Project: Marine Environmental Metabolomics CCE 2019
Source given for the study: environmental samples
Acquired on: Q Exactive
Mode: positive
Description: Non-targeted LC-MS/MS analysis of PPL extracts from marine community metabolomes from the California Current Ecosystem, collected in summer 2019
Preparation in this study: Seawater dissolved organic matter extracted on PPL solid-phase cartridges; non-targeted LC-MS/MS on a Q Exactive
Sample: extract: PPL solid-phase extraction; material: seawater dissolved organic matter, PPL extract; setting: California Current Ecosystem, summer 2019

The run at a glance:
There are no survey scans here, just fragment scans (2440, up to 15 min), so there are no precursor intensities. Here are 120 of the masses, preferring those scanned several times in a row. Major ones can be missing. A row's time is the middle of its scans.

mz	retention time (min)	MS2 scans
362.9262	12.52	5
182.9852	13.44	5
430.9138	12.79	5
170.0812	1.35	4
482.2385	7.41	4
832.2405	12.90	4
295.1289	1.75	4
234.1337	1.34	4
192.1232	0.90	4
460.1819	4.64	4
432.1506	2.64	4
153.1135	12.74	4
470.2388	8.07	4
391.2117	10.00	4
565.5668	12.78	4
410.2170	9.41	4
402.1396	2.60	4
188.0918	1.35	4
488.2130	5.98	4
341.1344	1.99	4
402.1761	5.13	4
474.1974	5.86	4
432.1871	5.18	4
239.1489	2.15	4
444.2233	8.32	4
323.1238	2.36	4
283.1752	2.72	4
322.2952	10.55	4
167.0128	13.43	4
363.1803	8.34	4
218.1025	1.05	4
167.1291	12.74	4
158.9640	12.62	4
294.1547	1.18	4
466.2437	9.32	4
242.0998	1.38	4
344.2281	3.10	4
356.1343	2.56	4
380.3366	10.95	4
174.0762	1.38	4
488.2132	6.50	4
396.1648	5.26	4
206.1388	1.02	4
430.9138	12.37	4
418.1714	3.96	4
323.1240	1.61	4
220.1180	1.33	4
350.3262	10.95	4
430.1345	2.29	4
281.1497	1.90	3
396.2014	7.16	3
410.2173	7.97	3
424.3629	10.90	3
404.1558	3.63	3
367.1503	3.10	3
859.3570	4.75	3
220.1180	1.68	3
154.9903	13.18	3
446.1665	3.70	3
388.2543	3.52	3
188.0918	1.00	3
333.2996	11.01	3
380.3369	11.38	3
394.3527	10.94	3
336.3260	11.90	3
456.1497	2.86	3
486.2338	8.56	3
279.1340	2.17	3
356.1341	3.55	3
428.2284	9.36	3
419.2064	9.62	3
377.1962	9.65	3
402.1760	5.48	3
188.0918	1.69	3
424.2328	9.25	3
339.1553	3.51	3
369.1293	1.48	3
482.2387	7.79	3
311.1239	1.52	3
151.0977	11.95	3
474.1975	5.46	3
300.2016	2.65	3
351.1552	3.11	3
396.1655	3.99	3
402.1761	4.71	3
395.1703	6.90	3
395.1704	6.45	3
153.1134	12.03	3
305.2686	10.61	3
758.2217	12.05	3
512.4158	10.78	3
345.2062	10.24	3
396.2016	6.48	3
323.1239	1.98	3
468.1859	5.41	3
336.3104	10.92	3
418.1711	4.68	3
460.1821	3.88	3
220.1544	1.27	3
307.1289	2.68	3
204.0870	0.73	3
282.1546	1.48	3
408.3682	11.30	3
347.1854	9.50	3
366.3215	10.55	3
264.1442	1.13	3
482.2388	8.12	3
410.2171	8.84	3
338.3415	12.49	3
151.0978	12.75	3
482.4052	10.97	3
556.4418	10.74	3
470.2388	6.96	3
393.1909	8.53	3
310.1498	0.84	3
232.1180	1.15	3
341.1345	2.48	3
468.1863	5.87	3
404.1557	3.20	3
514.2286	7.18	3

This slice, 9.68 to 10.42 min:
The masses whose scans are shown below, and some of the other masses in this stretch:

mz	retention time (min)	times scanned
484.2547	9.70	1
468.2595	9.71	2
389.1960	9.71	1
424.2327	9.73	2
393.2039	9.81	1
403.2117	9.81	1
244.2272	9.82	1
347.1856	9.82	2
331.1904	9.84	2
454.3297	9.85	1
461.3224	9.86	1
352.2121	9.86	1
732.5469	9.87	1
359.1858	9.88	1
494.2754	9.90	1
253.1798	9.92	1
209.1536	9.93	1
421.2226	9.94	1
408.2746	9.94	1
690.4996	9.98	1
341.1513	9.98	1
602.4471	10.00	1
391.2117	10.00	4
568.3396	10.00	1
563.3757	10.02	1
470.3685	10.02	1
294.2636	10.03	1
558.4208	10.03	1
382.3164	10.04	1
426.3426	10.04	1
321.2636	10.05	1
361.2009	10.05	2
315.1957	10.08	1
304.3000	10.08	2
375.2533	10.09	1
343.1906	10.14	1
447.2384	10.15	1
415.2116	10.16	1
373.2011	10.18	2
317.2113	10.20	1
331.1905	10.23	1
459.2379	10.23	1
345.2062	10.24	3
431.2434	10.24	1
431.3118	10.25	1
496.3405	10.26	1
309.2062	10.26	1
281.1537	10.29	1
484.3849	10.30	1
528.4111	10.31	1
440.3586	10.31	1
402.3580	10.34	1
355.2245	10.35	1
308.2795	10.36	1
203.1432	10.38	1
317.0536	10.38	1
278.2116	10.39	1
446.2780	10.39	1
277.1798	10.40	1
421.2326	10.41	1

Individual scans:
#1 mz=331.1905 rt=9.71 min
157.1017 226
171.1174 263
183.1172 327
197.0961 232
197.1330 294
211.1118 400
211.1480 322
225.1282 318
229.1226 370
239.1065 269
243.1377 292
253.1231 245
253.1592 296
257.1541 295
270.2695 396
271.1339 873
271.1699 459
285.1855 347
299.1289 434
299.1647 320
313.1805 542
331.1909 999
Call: Ion formula C20H27O4+; adduct and structure open. Confidence 1.00.
Peak formulas, by exact mass: 157.1017 C12H13+ (C8H14O4 lost); 171.1174 C13H15+ (C7H12O4 lost); 183.1172 C14H15+ (C6H12O4 lost); 197.0961 C14H13O+ (C6H14O3 lost); 197.1330 C15H17+ (C5H10O4 lost); 211.1118 C15H15O+ (C5H12O3 lost); 211.1480 C16H19+ (C4H8O4 lost); 225.1282 C16H17O+ (C4H10O3 lost); 229.1226 C15H17O2+ (C5H10O2 lost); 253.1231 C17H17O2+; 253.1592 C18H21O+ (C2H6O3 lost); 257.1541 C17H21O2+ (C3H6O2 lost); 271.1339 C17H19O3+ (C3H8O lost); 271.1699 C18H23O2+ (C2H4O2 lost); 285.1855 C19H25O2+ (CH2O2 lost); 299.1647 C19H23O3+ (CH4O lost); 313.1805 C20H25O3+ (H2O lost); 331.1909 precursor

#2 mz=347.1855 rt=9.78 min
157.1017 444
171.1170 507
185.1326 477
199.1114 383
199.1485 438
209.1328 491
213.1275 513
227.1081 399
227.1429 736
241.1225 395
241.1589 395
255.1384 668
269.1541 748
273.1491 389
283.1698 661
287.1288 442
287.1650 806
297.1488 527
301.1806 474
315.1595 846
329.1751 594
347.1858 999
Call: Ion formula C20H27O5+; adduct and structure open. Confidence 1.00.
Peak formulas, by exact mass: 157.1017 C12H13+ (C8H14O5 lost); 171.1170 C13H15+ (C7H12O5 lost); 185.1326 C14H17+ (C6H10O5 lost); 199.1485 C15H19+ (C5H8O5 lost); 209.1328 C16H17+ (C4H10O5 lost); 213.1275 C15H17O+ (C5H10O4 lost); 227.1081 C15H15O2+ (C5H12O3 lost); 241.1225 C16H17O2+ (C4H10O3 lost); 241.1589 C17H21O+ (C3H6O4 lost); 255.1384 C17H19O2+ (C3H8O3 lost); 269.1541 C18H21O2+ (C2H6O3 lost); 273.1491 C17H21O3+ (C3H6O2 lost); 283.1698 C19H23O2+ (CH2O2 + H2O lost); 287.1288 C17H19O4+ (C3H8O lost); 287.1650 C18H23O3+ (C2H4O2 lost); 297.1488 C19H21O3+; 301.1806 C19H25O3+ (CH2O2 lost); 315.1595 C19H23O4+ (CH4O lost); 329.1751 C20H25O4+ (H2O lost); 347.1858 precursor

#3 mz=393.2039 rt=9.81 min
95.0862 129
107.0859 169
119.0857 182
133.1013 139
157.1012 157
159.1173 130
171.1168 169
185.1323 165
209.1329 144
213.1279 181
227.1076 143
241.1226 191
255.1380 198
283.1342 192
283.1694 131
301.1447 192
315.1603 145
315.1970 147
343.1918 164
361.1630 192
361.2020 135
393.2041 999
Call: Ion formula C23H30NaO4+; adduct and structure open. Another ion of the same compound would help confirm this. Confidence 0.92.
Peak formulas, by exact mass: 95.0862 C7H11+; 107.0859 C8H11+; 119.0857 C9H11+; 133.1013 C10H13+; 157.1012 C12H13+; 159.1173 C12H15+; 171.1168 C13H15+; 185.1323 C14H17+; 209.1329 C16H17+ (C7H13NaO4 lost); 213.1279 C15H17O+ (C8H13NaO3 lost); 227.1076 C15H15O2+ (C8H15NaO2 lost); 241.1226 C16H17O2+ (C7H13NaO2 lost); 255.1380 C17H19O2+ (C6H11NaO2 lost); 283.1342 C18H19O3+ (C5H11NaO lost); 283.1694 C19H23O2+ (C4H7NaO2 lost); 301.1447 C18H21O4+ (C5H9Na lost); 315.1603 C19H23O4+ (C4H7Na lost); 315.1970 C20H27O3+ (C3H3NaO lost); 343.1918 C21H27O4+ (C2H3Na lost); 393.2041 precursor

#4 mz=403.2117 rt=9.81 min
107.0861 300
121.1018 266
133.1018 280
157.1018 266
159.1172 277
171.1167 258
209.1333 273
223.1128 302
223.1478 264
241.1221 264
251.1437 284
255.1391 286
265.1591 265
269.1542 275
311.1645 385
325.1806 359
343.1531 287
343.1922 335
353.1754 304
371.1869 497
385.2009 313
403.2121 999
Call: Ion formula C23H31O6+; adduct and structure open. Confidence 1.00.
Peak formulas, by exact mass: 107.0861 C8H11+; 121.1018 C9H13+; 133.1018 C10H13+; 157.1018 C12H13+; 159.1172 C12H15+; 171.1167 C13H15+; 209.1333 C16H17+ (C7H14O6 lost); 223.1128 C16H15O+ (C7H16O5 lost); 251.1437 C18H19O+ (C5H12O5 lost); 255.1391 C17H19O2+ (C6H12O4 lost); 265.1591 C19H21O+ (C4H10O5 lost); 269.1542 C18H21O2+ (C5H10O4 lost); 311.1645 C20H23O3+ (C3H8O3 lost); 325.1806 C21H25O3+ (C2H6O3 lost); 343.1922 C21H27O4+ (C2H4O2 lost); 353.1754 C22H25O4+; 371.1869 C22H27O5+ (CH4O lost); 403.2121 precursor

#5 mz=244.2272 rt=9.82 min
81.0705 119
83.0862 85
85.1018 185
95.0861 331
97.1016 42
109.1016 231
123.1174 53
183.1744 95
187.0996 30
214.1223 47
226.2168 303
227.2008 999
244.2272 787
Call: Tentatively N-lauroylethanolamine, CCCCCCCCCCCC(=O)NCCO or a related isomer (C14H29NO2, [M+H]+). Confidence 0.52. Class: Organonitrogen compounds.
Peak formulas, by exact mass: 81.0705 C6H9+; 83.0862 C6H11+ (C8H19NO2 lost); 85.1018 C6H13+ (C8H17NO2 lost); 95.0861 C7H11+; 97.1016 C7H13+ (C7H17NO2 lost); 109.1016 C8H13+; 123.1174 C9H15+; 183.1744 C12H23O+ (C2H7NO lost); 226.2168 C14H28NO+ (H2O lost); 227.2008 C14H27O2+ (NH3 lost); 244.2272 precursor

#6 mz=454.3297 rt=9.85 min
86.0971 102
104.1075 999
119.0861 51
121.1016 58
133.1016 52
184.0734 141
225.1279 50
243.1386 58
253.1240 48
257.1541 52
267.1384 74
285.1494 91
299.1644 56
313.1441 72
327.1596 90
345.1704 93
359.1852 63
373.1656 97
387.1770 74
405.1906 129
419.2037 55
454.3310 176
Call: Likely the lipid LPC O-14:0 (C22H48NO6P, [M+H]+). A better scan would help confirm this. Confidence 0.74.
Peak formulas, by exact mass: 86.0971 C5H12N+; 104.1075 C5H14NO+; 119.0861 C9H11+; 121.1016 C9H13+; 133.1016 C10H13+; 184.0734 C5H15NO4P+; 454.3310 precursor

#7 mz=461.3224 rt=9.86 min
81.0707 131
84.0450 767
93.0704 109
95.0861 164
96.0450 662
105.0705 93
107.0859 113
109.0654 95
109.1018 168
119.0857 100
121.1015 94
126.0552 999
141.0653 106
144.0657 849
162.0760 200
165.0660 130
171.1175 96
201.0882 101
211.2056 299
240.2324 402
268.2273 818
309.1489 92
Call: Tentative formulas, best first: C23H45N2O7+ 0.63. Assuming C23H45N2O7+: fragments: 268.2273 C16H30NO2+, 240.2324 C15H30NO+, 211.2056 C14H27O+, 201.0882 C8H13N2O4+, 171.1175 C13H15+, 165.0660 C8H9N2O2+, 162.0760 C6H12NO4+, 144.0657 C6H10NO3+, 126.0552 C6H8NO2+, 121.1015 C9H13+, 119.0857 C9H11+, 109.1018 C8H13+, 109.0654 C7H9O+, 107.0859 C8H11+, 105.0705 C8H9+, 96.0450 C5H6NO+, 95.0861 C7H11+, 93.0704 C7H9+, 84.0450 C4H6NO+, 81.0707 C6H9+.

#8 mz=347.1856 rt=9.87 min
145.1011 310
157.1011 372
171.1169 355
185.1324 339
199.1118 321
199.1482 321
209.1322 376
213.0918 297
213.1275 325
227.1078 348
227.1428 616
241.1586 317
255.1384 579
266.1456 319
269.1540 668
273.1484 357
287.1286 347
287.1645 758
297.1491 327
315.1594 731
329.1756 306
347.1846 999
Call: Ion formula C20H27O5+; adduct and structure open. Confidence 1.00.
Peak formulas, by exact mass: 145.1011 C11H13+; 157.1011 C12H13+ (C8H14O5 lost); 171.1169 C13H15+ (C7H12O5 lost); 185.1324 C14H17+ (C6H10O5 lost); 199.1118 C14H15O+ (C6H12O4 lost); 199.1482 C15H19+ (C5H8O5 lost); 213.0918 C14H13O2+ (C6H14O3 lost); 213.1275 C15H17O+ (C5H10O4 lost); 227.1078 C15H15O2+ (C5H12O3 lost); 255.1384 C17H19O2+ (C3H8O3 lost); 269.1540 C18H21O2+ (C2H6O3 lost); 287.1286 C17H19O4+ (C3H8O lost); 287.1645 C18H23O3+ (C2H4O2 lost); 297.1491 C19H21O3+; 315.1594 C19H23O4+ (CH4O lost); 329.1756 C20H25O4+ (H2O lost); 347.1846 precursor

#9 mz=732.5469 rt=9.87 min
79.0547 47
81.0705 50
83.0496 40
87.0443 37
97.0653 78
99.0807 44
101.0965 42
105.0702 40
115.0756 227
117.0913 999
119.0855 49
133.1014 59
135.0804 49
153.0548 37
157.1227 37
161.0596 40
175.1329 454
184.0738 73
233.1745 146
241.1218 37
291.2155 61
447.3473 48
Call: Tentatively PPG (12), CC(O)COC(C)COC(C)COC(C)COC(C)COC(C)COC(C)COC(C)COC(C)COC(C)COC(C)COC(C)CO (C36H74O13, [M+NH4]+). Confidence 0.66. Class: Organooxygen compounds.
Peak formulas, by exact mass: 79.0547 C6H7+; 81.0705 C6H9+; 83.0496 C5H7O+; 97.0653 C6H9O+; 99.0807 C6H11O+; 101.0965 C6H13O+; 115.0756 C6H11O2+; 117.0913 C6H13O2+; 119.0855 C9H11+; 133.1014 C10H13+; 135.0804 C9H11O+; 161.0596 C10H9O2+; 175.1329 C9H19O3+
Possible structures for C36H74O13 [M+NH4]+ (probability): PPG (12), CC(O)COC(C)COC(C)COC(C)COC(C)COC(C)COC(C)COC(C)COC(C)COC(C)COC(C)COC(C)CO (0.66); OCCCOCCCOCCCOCCCOCCCOCCCOCCCOCCCOCCCOCCCOCCCOCCCO (0.05); something else (0.29)

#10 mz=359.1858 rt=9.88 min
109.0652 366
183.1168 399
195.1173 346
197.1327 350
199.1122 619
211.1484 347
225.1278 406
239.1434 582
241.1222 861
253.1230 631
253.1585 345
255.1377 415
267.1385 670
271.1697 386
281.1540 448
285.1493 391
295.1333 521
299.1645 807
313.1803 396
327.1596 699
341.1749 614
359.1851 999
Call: Ion formula C21H27O5+; adduct and structure open. Confidence 1.00.
Peak formulas, by exact mass: 109.0652 C7H9O+; 183.1168 C14H15+ (C7H12O5 lost); 195.1173 C15H15+ (C6H12O5 lost); 197.1327 C15H17+ (C6H10O5 lost); 199.1122 C14H15O+ (C7H12O4 lost); 211.1484 C16H19+ (C5H8O5 lost); 225.1278 C16H17O+ (C5H10O4 lost); 239.1434 C17H19O+ (C4H8O4 lost); 253.1230 C17H17O2+ (C4H10O3 lost); 267.1385 C18H19O2+ (C3H8O3 lost); 271.1697 C18H23O2+ (C3H4O3 lost); 281.1540 C19H21O2+ (C2H6O3 lost); 285.1493 C18H21O3+ (C3H6O2 lost); 295.1333 C19H19O3+; 299.1645 C19H23O3+ (C2H4O2 lost); 313.1803 C20H25O3+ (CH2O2 lost); 327.1596 C20H23O4+ (CH4O lost); 341.1749 C21H25O4+ (H2O lost); 359.1851 precursor

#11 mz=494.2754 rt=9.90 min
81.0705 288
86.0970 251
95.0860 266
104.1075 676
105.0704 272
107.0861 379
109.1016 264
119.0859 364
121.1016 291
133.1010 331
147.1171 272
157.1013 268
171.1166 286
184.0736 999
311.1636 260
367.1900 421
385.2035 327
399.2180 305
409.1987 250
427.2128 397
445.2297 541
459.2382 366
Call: By mass alone: 157.1013 C12H13+, 147.1171 C11H15+, 121.1016 C9H13+, 119.0859 C9H11+, 109.1016 C8H13+, 107.0861 C8H11+, 105.0704 C8H9+, 104.1075 C5H14NO+, 95.0860 C7H11+, 86.0970 C5H12N+, 81.0705 C6H9+. Often a marker: 104.1075 (choline); isomers are possible.

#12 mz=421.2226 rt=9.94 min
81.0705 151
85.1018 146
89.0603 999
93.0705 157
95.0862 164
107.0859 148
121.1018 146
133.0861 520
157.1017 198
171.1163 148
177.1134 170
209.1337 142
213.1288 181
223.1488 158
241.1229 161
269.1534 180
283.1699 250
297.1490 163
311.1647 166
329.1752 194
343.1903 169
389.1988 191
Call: Best ion formula, uncertain: C23H33O7+. Another ion of the same compound would help confirm this. Confidence 0.84.
Peak formulas, by exact mass: 81.0705 C6H9+; 85.1018 C6H13+; 89.0603 C4H9O2+; 93.0705 C7H9+; 95.0862 C7H11+; 107.0859 C8H11+; 121.1018 C9H13+; 133.0861 C6H13O3+; 157.1017 C12H13+; 177.1134 C8H17O4+; 209.1337 C16H17+; 213.1288 C15H17O+; 223.1488 C17H19+ (C6H14O7 lost); 241.1229 C16H17O2+ (C7H16O5 lost); 283.1699 C19H23O2+ (C4H10O5 lost); 311.1647 C20H23O3+; 329.1752 C20H25O4+ (C3H8O3 lost); 343.1903 C21H27O4+ (C2H6O3 lost); 389.1988 C22H29O6+ (CH4O lost)

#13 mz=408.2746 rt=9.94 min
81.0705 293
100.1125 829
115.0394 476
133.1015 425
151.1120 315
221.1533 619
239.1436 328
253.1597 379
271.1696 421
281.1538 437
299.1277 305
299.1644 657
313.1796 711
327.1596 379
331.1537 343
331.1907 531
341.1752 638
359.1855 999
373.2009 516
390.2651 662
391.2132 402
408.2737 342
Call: Best ion formula, uncertain: C23H38NO5+.

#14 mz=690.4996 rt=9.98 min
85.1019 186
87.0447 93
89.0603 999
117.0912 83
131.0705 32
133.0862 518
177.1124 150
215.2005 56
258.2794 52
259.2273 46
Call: Likely formula C33H68O13 ([M+NH4]+, ion C33H72NO13+). Confidence 0.96. Class: Organooxygen compounds.
Peak formulas, by exact mass: 85.1019 C6H13+; 87.0447 C4H7O2+; 89.0603 C4H9O2+; 117.0912 C6H13O2+; 133.0862 C6H13O3+; 177.1124 C8H17O4+; 215.2005 C13H27O2+; 258.2794 C16H36NO+; 259.2273 C15H31O3+
Possible structures for C33H68O13 [M+NH4]+ (probability): CCCCCCCCCOCCOCCOCCOCCOCCOCCOCCOCCOCCOCCOCCOCCO (0.49); something else (0.51)

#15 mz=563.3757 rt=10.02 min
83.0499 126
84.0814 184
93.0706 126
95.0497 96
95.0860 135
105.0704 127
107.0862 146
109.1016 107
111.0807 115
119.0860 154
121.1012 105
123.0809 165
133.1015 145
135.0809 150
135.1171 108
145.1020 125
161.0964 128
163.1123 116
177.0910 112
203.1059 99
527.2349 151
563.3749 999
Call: Best ion formula, uncertain: C32H52NO7+. The selected precursor is its M+1 isotope peak. Confidence 0.58.

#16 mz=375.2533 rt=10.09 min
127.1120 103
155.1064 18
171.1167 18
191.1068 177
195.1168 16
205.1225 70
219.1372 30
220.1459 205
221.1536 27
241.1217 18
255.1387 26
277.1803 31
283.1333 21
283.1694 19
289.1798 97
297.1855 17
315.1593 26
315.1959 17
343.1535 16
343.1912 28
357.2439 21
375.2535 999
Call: Ion formula C23H35O4+; adduct and structure open. Confidence 1.00.
Peak formulas, by exact mass: 127.1120 C8H15O+; 155.1064 C9H15O2+; 171.1167 C13H15+; 191.1068 C12H15O2+ (C11H20O2 lost); 195.1168 C15H15+; 205.1225 C13H17O2+ (C10H18O2 lost); 220.1459 C14H20O2+•; 221.1536 C14H21O2+ (C9H14O2 lost); 277.1803 C17H25O3+ (C6H10O lost); 289.1798 C18H25O3+ (C5H10O lost); 297.1855 C20H25O2+; 315.1959 C20H27O3+ (C3H8O lost); 357.2439 C23H33O3+ (H2O lost); 375.2535 precursor

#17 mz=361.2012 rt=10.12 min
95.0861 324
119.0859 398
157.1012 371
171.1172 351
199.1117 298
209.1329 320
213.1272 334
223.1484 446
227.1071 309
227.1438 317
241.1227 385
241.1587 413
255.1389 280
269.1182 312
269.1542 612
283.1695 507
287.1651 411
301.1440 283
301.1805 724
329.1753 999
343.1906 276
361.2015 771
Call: Ion formula C21H29O5+; adduct and structure open. Confidence 1.00.
Peak formulas, by exact mass: 95.0861 C7H11+; 119.0859 C9H11+; 157.1012 C12H13+; 171.1172 C13H15+ (C8H14O5 lost); 199.1117 C14H15O+ (C7H14O4 lost); 209.1329 C16H17+ (C5H12O5 lost); 213.1272 C15H17O+ (C6H12O4 lost); 223.1484 C17H19+ (C4H10O5 lost); 227.1071 C15H15O2+ (C6H14O3 lost); 227.1438 C16H19O+ (C5H10O4 lost); 241.1227 C16H17O2+ (C5H12O3 lost); 241.1587 C17H21O+ (C4H8O4 lost); 255.1389 C17H19O2+ (C4H10O3 lost); 269.1542 C18H21O2+ (C3H8O3 lost); 283.1695 C19H23O2+ (C2H6O3 lost); 287.1651 C18H23O3+ (C3H6O2 lost); 301.1440 C18H21O4+ (C3H8O lost); 301.1805 C19H25O3+ (C2H4O2 lost); 329.1753 C20H25O4+ (CH4O lost); 343.1906 C21H27O4+ (H2O lost); 361.2015 precursor

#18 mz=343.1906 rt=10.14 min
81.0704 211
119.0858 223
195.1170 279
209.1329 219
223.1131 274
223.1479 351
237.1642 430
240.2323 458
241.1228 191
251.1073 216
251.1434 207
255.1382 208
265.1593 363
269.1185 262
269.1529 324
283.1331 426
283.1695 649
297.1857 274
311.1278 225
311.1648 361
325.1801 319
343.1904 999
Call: Ion formula C21H27O4+; adduct and structure open. Confidence 1.00.
Peak formulas, by exact mass: 81.0704 C6H9+; 119.0858 C9H11+; 195.1170 C15H15+ (C6H12O4 lost); 209.1329 C16H17+ (C5H10O4 lost); 223.1131 C16H15O+ (C5H12O3 lost); 237.1642 C18H21+ (C3H6O4 lost); 241.1228 C16H17O2+ (C5H10O2 lost); 251.1434 C18H19O+ (C3H8O3 lost); 255.1382 C17H19O2+ (C4H8O2 lost); 265.1593 C19H21O+ (C2H6O3 lost); 269.1185 C17H17O3+ (C4H10O lost); 283.1331 C18H19O3+ (C3H8O lost); 283.1695 C19H23O2+ (C2H4O2 lost); 297.1857 C20H25O2+ (CH2O2 lost); 311.1648 C20H23O3+ (CH4O lost); 325.1801 C21H25O3+ (H2O lost); 343.1904 precursor

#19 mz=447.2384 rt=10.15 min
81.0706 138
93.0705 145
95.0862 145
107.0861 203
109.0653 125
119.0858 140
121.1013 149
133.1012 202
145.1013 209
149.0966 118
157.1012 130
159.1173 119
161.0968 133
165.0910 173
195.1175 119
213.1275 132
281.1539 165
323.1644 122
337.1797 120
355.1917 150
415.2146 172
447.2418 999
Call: Likely formula C25H34O7 ([M+H]+, ion C25H35O7+). Confidence 0.82.
Peak formulas, by exact mass: 81.0706 C6H9+; 93.0705 C7H9+; 95.0862 C7H11+; 107.0861 C8H11+; 109.0653 C7H9O+; 119.0858 C9H11+; 121.1013 C9H13+; 133.1012 C10H13+; 145.1013 C11H13+; 149.0966 C10H13O+; 157.1012 C12H13+; 159.1173 C12H15+; 161.0968 C11H13O+; 165.0910 C10H13O2+; 195.1175 C15H15+; 213.1275 C15H17O+; 281.1539 C19H21O2+ (C6H14O5 lost); 355.1917 C22H27O4+ (C3H8O3 lost); 415.2146 C24H31O6+ (CH4O lost); 447.2418 precursor

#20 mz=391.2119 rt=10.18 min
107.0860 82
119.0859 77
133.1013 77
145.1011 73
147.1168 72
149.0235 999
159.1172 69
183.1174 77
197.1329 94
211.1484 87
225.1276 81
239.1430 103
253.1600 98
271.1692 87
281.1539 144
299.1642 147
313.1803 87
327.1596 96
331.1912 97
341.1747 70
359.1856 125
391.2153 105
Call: Ion formula C22H31O6+; adduct and structure open. Confidence 1.00.
Peak formulas, by exact mass: 107.0860 C8H11+; 119.0859 C9H11+; 133.1013 C10H13+; 145.1011 C11H13+; 147.1168 C11H15+; 149.0235 C8H5O3+; 159.1172 C12H15+; 183.1174 C14H15+; 197.1329 C15H17+ (C7H14O6 lost); 211.1484 C16H19+ (C6H12O6 lost); 225.1276 C16H17O+ (C6H14O5 lost); 239.1430 C17H19O+ (C5H12O5 lost); 253.1600 C18H21O+ (C4H10O5 lost); 281.1539 C19H21O2+; 299.1642 C19H23O3+ (C3H8O3 lost); 313.1803 C20H25O3+ (C2H6O3 lost); 327.1596 C20H23O4+; 331.1912 C20H27O4+ (C2H4O2 lost); 359.1856 C21H27O5+ (CH4O lost); 391.2153 precursor

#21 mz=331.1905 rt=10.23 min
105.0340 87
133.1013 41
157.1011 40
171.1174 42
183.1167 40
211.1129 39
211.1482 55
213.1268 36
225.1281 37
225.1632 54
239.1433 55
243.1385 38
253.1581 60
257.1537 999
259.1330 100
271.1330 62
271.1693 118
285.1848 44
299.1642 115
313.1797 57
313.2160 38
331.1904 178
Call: Ion formula C20H27O4+; adduct and structure open. Confidence 1.00.
Peak formulas, by exact mass: 105.0340 C7H5O+; 133.1013 C10H13+ (C10H14O4 lost); 157.1011 C12H13+ (C8H14O4 lost); 171.1174 C13H15+ (C7H12O4 lost); 183.1167 C14H15+ (C6H12O4 lost); 211.1482 C16H19+ (C4H8O4 lost); 239.1433 C17H19O+ (C3H8O3 lost); 257.1537 C17H21O2+ (C3H6O2 lost); 259.1330 C16H19O3+ (C4H8O lost); 271.1330 C17H19O3+ (C3H8O lost); 271.1693 C18H23O2+ (C2H4O2 lost); 299.1642 C19H23O3+ (CH4O lost); 331.1904 precursor

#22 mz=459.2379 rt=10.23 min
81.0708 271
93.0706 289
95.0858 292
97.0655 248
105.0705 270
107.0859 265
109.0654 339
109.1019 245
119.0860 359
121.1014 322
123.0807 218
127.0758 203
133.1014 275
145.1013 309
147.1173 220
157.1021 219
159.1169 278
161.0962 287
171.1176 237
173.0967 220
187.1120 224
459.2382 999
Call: Ion formula C26H35O7+; adduct and structure open. Confidence 1.00.
Peak formulas, by exact mass: 81.0708 C6H9+; 93.0706 C7H9+; 95.0858 C7H11+; 97.0655 C6H9O+; 105.0705 C8H9+; 107.0859 C8H11+; 109.0654 C7H9O+; 109.1019 C8H13+; 119.0860 C9H11+; 121.1014 C9H13+; 123.0807 C8H11O+; 127.0758 C7H11O2+; 133.1014 C10H13+; 145.1013 C11H13+; 147.1173 C11H15+; 157.1021 C12H13+; 159.1169 C12H15+; 161.0962 C11H13O+; 171.1176 C13H15+; 173.0967 C12H13O+; 187.1120 C13H15O+; 459.2382 precursor

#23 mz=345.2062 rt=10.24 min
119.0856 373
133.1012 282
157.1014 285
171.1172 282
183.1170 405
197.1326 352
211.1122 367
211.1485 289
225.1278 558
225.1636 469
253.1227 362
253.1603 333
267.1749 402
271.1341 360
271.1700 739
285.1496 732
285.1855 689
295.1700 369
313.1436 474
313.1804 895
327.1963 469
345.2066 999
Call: Ion formula C21H29O4+; adduct and structure open. Confidence 1.00.
Peak formulas, by exact mass: 119.0856 C9H11+; 133.1012 C10H13+; 157.1014 C12H13+ (C9H16O4 lost); 171.1172 C13H15+ (C8H14O4 lost); 183.1170 C14H15+ (C7H14O4 lost); 197.1326 C15H17+ (C6H12O4 lost); 211.1122 C15H15O+ (C6H14O3 lost); 211.1485 C16H19+ (C5H10O4 lost); 225.1278 C16H17O+ (C5H12O3 lost); 253.1603 C18H21O+ (C3H8O3 lost); 267.1749 C19H23O+ (C2H6O3 lost); 271.1341 C17H19O3+ (C4H10O lost); 271.1700 C18H23O2+ (C3H6O2 lost); 285.1496 C18H21O3+ (C3H8O lost); 285.1855 C19H25O2+ (C2H4O2 lost); 295.1700 C20H23O2+; 313.1804 C20H25O3+ (CH4O lost); 327.1963 C21H27O3+ (H2O lost); 345.2066 precursor

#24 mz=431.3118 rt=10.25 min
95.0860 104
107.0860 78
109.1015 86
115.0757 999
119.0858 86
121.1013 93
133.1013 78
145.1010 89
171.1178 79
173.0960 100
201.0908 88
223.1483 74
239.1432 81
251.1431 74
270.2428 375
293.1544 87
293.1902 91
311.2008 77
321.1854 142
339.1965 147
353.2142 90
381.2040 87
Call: By mass alone: 171.1178 C13H15+, 133.1013 C10H13+, 121.1013 C9H13+, 119.0858 C9H11+, 115.0757 C6H11O2+, 109.1015 C8H13+, 107.0860 C8H11+, 95.0860 C7H11+. Tentative formulas, best first: C22H43N2O6+ 0.20.

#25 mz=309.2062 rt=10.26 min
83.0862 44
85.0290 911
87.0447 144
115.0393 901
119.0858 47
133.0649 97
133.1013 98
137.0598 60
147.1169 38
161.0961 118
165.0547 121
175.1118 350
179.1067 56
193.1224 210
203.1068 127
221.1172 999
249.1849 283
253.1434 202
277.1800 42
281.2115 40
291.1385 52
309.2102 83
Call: Ion formula C18H29O4+; adduct and structure open. Confidence 0.97.
Peak formulas, by exact mass: 83.0862 C6H11+; 85.0290 C4H5O2+; 87.0447 C4H7O2+; 115.0393 C5H7O3+ (C13H22O lost); 119.0858 C9H11+ (C9H18O4 lost); 133.0649 C9H9O+ (C9H20O3 lost); 133.1013 C10H13+ (C8H16O4 lost); 137.0598 C8H9O2+ (C10H20O2 lost); 161.0961 C11H13O+ (C7H16O3 lost); 165.0547 C9H9O3+ (C9H20O lost); 175.1118 C12H15O+ (C6H14O3 lost); 179.1067 C11H15O2+ (C7H14O2 lost); 193.1224 C12H17O2+ (C6H12O2 lost); 221.1172 C13H17O3+ (C5H12O lost); 249.1849 C16H25O2+ (C2H4O2 lost); 253.1434 C14H21O4+ (C4H8 lost); 277.1800 C17H25O3+ (CH4O lost); 309.2102 precursor

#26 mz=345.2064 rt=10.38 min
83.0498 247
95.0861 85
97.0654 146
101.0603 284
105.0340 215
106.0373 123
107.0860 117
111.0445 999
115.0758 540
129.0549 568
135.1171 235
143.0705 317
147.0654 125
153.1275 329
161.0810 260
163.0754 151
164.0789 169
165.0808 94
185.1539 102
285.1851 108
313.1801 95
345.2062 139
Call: Ion formula C21H29O4+; adduct and structure open. Confidence 0.99.
Peak formulas, by exact mass: 83.0498 C5H7O+; 95.0861 C7H11+; 97.0654 C6H9O+; 101.0603 C5H9O2+; 105.0340 C7H5O+; 107.0860 C8H11+; 111.0445 C6H7O2+; 115.0758 C6H11O2+; 129.0549 C6H9O3+; 135.1171 C10H15+; 143.0705 C7H11O3+; 147.0654 C6H11O4+ (C15H18 lost); 153.1275 C10H17O+ (C11H12O3 lost); 161.0810 C7H13O4+ (C14H16 lost); 163.0754 C10H11O2+ (C11H18O2 lost); 185.1539 C11H21O2+ (C10H8O2 lost); 285.1851 C19H25O2+ (C2H4O2 lost); 313.1801 C20H25O3+ (CH4O lost); 345.2062 precursor

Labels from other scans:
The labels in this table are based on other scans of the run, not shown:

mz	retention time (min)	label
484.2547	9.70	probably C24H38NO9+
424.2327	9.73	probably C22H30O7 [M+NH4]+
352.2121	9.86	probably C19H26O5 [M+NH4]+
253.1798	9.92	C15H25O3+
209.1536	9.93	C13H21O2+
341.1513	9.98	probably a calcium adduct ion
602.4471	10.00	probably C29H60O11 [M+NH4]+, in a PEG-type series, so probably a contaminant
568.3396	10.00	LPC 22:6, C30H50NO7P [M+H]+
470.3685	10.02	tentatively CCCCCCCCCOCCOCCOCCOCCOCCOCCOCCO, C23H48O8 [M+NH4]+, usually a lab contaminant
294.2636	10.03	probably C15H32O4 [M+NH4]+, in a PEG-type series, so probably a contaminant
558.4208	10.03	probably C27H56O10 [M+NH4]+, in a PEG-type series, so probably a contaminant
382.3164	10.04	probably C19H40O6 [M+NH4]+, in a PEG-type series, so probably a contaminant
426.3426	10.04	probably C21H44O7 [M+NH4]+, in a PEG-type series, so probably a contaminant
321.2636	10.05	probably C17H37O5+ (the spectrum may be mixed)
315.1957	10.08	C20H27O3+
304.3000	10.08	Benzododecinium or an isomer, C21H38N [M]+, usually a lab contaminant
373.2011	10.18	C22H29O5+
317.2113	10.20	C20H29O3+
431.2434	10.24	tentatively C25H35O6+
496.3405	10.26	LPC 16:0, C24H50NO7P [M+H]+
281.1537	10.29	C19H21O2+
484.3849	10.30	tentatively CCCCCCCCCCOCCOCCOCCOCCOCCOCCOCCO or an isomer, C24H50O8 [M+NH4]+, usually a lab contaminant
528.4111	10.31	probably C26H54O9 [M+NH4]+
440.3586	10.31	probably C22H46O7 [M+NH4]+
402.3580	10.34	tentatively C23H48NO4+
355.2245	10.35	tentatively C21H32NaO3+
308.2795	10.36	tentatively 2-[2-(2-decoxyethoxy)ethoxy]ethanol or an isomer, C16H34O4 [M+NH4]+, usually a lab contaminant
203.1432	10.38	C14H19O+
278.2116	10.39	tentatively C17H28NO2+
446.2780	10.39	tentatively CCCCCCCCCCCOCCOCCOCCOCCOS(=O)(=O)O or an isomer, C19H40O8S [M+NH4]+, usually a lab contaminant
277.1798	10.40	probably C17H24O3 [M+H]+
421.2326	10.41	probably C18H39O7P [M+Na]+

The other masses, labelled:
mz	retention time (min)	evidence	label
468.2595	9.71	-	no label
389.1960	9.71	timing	probably [M+H-H2O]+ of the molecule that gives 424.2327 (C22H30O7)
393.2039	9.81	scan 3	probably C23H30NaO4+
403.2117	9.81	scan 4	C23H31O6+
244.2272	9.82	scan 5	tentatively N-lauroylethanolamine or an isomer, C14H29NO2 [M+H]+
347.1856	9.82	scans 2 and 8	C20H27O5+
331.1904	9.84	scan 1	C20H27O4+
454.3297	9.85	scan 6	likely LPC O-14:0, C22H48NO6P [M+H]+
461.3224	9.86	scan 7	no label
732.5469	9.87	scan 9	tentatively PPG (12), C36H74O13 [M+NH4]+, usually a lab contaminant
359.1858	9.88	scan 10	C21H27O5+
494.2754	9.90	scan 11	no label
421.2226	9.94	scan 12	tentatively C23H33O7+
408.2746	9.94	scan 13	tentatively C23H38NO5+
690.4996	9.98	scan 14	probably C33H68O13 [M+NH4]+, in a PEG-type series, so probably a contaminant
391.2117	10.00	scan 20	C22H31O6+
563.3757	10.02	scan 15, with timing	probably [M+Na]+ of the molecule that gives 558.4208 (C27H56O10), in a PEG-type series, so probably a contaminant
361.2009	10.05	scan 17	C21H29O5+
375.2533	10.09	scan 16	C23H35O4+
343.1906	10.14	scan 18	C21H27O4+
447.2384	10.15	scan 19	probably C25H34O7 [M+H]+
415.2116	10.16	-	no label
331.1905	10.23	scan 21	C20H27O4+
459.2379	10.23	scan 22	C26H35O7+
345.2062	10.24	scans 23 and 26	C21H29O4+
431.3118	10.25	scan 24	no label
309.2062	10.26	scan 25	C18H29O4+
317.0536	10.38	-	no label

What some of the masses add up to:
- At 9.73 min, 2 masses probably come from one molecule, C22H30O7: 424.2327 [M+NH4]+ and 389.1960 [M+H-H2O]+.
- At 10.03 min, 2 masses probably come from one molecule, C27H56O10, in a PEG-type series, so probably a contaminant: 558.4208 [M+NH4]+ and 563.3757 [M+Na]+.